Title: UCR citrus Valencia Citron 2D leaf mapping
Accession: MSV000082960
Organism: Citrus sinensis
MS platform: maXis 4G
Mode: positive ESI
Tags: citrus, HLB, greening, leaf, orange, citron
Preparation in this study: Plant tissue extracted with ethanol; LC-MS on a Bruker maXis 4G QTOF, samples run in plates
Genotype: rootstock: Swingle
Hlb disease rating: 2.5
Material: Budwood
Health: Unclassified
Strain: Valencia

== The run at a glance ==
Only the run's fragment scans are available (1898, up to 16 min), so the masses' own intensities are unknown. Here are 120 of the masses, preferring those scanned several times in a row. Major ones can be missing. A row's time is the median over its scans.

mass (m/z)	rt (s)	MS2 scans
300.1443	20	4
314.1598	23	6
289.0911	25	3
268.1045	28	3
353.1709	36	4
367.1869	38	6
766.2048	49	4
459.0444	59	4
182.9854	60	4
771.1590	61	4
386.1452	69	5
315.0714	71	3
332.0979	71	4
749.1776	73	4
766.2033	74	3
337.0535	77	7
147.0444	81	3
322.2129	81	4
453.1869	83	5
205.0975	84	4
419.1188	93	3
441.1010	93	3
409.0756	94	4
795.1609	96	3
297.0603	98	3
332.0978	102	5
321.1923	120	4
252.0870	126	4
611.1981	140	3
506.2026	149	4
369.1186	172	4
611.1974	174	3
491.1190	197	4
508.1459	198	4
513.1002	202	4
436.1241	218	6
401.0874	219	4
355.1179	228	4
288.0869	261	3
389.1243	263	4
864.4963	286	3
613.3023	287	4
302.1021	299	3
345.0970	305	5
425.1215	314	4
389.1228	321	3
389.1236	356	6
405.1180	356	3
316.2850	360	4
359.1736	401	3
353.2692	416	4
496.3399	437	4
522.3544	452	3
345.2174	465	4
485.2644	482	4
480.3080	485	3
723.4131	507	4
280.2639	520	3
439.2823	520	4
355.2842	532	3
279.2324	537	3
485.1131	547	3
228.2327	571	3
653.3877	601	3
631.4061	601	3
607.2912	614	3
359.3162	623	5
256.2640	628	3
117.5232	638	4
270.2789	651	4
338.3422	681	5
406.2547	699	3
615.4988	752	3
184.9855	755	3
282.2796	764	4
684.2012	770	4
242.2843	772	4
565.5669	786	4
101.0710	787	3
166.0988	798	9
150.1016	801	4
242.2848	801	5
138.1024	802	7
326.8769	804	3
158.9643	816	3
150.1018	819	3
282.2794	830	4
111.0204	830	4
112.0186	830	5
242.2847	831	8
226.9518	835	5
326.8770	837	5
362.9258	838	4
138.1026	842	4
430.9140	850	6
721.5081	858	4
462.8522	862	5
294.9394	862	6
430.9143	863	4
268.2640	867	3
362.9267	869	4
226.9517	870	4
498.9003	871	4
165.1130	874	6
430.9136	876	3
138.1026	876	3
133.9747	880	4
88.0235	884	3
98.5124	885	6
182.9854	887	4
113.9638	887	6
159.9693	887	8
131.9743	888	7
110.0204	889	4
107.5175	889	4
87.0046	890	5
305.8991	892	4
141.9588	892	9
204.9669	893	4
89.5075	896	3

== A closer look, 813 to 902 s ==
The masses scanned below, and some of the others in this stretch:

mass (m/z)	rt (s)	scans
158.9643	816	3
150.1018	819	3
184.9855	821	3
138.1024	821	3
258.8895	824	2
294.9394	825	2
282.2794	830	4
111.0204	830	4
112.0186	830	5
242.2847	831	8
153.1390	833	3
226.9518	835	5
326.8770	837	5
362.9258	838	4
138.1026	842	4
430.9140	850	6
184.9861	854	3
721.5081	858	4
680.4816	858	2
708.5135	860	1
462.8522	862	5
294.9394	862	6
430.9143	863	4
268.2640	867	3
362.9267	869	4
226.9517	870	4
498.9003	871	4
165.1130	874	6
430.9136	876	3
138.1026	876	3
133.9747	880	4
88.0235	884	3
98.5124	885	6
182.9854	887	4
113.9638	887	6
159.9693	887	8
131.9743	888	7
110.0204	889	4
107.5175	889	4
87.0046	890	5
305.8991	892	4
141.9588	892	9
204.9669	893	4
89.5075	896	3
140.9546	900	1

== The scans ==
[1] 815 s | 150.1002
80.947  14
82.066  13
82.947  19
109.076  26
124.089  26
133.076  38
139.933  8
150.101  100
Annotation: Low-mass fragments fit 82.066 C5H8N+.

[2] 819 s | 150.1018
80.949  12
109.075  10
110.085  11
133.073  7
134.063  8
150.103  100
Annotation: Tentative composition C8H12N3+.

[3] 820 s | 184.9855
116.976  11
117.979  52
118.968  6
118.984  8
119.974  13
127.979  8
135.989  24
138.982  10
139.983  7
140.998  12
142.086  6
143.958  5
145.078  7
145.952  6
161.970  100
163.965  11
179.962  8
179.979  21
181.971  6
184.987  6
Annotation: Reads as inorganic or metal-containing ion.

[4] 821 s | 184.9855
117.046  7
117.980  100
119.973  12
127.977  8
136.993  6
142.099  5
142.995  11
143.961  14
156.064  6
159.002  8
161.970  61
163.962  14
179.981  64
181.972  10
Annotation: Reads as inorganic or metal-containing ion.

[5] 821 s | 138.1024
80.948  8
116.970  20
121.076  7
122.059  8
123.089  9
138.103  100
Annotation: Tentative composition C7H12N3+.

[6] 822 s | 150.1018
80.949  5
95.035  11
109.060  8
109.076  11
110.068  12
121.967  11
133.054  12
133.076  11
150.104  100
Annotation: Ion formula C8H12N3+; adduct and structure open. This scan alone may not settle the call.

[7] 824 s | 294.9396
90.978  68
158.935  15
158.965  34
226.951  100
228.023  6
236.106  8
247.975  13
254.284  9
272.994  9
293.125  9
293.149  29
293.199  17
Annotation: Reads as salt cluster ion.

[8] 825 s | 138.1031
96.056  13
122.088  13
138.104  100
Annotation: Likely formula C7H11N3 ([M+H]+, ion C7H12N3+). This scan alone may not settle the call.
Chance of each structure for C7H11N3 [M+H]+:
29% Isaxonine, CC(C)Nc1ncccn1
71% none of these
Peak assignments:
138.104 C7H12N3+ precursor
96.056 C4H6N3+

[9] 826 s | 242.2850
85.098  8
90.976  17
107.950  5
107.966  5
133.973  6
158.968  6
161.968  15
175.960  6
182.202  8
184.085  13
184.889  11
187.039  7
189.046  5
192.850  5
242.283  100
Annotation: Tentative composition C16H36N+. This scan alone may not settle the call.

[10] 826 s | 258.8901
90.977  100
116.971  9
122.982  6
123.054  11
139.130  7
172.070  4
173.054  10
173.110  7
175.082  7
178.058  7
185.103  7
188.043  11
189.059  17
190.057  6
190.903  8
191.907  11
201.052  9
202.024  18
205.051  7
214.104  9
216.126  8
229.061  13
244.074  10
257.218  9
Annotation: Reads as inorganic or metal-containing ion. This scan alone may not settle the call.

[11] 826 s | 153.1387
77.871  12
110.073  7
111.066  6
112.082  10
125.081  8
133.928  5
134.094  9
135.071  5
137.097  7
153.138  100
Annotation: Tentative composition C9H17N2+. This scan alone may not settle the call.

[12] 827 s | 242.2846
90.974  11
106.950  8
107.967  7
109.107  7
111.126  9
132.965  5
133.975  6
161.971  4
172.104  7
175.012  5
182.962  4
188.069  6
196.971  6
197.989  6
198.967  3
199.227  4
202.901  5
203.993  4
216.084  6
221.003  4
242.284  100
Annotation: Tentative composition C16H36N+.

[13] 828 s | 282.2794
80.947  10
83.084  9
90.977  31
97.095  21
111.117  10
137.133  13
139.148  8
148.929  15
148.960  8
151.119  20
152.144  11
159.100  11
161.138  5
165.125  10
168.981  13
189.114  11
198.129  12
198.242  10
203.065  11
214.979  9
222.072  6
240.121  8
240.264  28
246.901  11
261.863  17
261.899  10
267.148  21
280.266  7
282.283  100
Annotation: Low-mass fragments fit 152.144 C10H18N+, 139.148 C10H19+, 137.133 C10H17+, 111.117 C8H15+, 83.084 C6H11+.

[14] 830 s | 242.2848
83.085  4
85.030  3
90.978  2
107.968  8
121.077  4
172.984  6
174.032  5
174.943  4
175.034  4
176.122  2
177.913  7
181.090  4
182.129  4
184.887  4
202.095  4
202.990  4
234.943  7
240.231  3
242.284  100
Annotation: Tentative composition C16H36N+. This scan alone may not settle the call.

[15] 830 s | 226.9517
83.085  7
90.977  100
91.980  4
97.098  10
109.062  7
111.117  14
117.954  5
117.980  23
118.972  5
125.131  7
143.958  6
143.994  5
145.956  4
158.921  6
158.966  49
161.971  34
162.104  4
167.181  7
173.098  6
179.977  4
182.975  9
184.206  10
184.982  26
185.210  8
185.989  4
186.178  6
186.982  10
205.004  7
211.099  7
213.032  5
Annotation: Reads as salt cluster ion.

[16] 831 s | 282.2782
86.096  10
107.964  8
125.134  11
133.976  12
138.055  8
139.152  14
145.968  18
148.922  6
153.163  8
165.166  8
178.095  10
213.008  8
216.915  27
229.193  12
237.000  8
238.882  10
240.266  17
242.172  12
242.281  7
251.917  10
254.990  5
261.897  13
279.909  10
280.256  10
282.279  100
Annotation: Ion formula C18H36NO+; adduct and structure open. This scan alone may not settle the call.

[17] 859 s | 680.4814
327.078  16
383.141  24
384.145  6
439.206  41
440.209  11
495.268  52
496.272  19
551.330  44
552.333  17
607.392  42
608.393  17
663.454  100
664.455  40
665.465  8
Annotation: Ion formula C42H67NO4P+; adduct and structure open. Likely class: Organic phosphoric acids and derivatives.
Peak assignments:
663.454 C42H64O4P+
607.392 C38H56O4P+
551.330 C34H48O4P+
495.268 C30H40O4P+
439.206 C26H32O4P+
383.141 C22H24O4P+

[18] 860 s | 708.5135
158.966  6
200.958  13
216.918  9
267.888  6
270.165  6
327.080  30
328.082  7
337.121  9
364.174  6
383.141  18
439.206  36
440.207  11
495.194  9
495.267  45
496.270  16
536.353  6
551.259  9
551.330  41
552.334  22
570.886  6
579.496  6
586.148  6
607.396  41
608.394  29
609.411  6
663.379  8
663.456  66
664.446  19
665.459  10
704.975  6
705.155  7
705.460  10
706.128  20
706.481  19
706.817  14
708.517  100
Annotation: Precursor loses C2H7N to 663.456. Tentative formulas, best first: C37H75NO9P+ 0.19.

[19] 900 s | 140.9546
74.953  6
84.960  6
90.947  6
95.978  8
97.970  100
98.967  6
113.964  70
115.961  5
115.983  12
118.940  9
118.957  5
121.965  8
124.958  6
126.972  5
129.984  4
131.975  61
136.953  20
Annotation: Reads as inorganic or metal-containing ion.

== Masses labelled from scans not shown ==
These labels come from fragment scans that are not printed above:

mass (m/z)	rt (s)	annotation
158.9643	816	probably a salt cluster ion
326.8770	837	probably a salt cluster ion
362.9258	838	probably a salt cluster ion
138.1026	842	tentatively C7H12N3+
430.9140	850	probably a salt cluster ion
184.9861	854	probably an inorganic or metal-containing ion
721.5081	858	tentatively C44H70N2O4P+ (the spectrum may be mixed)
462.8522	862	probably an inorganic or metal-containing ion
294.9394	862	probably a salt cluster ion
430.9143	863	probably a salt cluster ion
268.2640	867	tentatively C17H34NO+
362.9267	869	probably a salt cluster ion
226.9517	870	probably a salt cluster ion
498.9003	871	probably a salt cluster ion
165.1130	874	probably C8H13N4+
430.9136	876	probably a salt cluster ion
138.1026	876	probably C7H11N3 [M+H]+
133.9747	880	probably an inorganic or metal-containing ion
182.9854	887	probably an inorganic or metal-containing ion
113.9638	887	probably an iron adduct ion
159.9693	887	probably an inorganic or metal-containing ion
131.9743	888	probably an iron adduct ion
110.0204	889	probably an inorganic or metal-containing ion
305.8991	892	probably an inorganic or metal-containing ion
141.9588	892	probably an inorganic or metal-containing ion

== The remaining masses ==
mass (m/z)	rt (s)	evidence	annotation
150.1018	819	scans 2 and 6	tentatively C8H12N3+
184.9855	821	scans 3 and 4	probably an inorganic or metal-containing ion
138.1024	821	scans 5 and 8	probably C7H11N3 [M+H]+
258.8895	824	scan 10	probably an inorganic or metal-containing ion
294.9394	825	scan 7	probably a salt cluster ion
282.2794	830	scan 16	probably C18H36NO+
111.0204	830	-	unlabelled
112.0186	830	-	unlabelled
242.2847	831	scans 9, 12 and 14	tentatively C16H36N+
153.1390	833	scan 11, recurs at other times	tentatively C9H17N2+ (perhaps background, or a peak's tail)
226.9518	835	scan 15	probably a salt cluster ion
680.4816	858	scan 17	C42H67NO4P+
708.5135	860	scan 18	unlabelled
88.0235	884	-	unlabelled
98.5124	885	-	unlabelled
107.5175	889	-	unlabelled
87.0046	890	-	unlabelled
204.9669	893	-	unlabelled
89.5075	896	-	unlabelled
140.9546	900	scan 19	probably an inorganic or metal-containing ion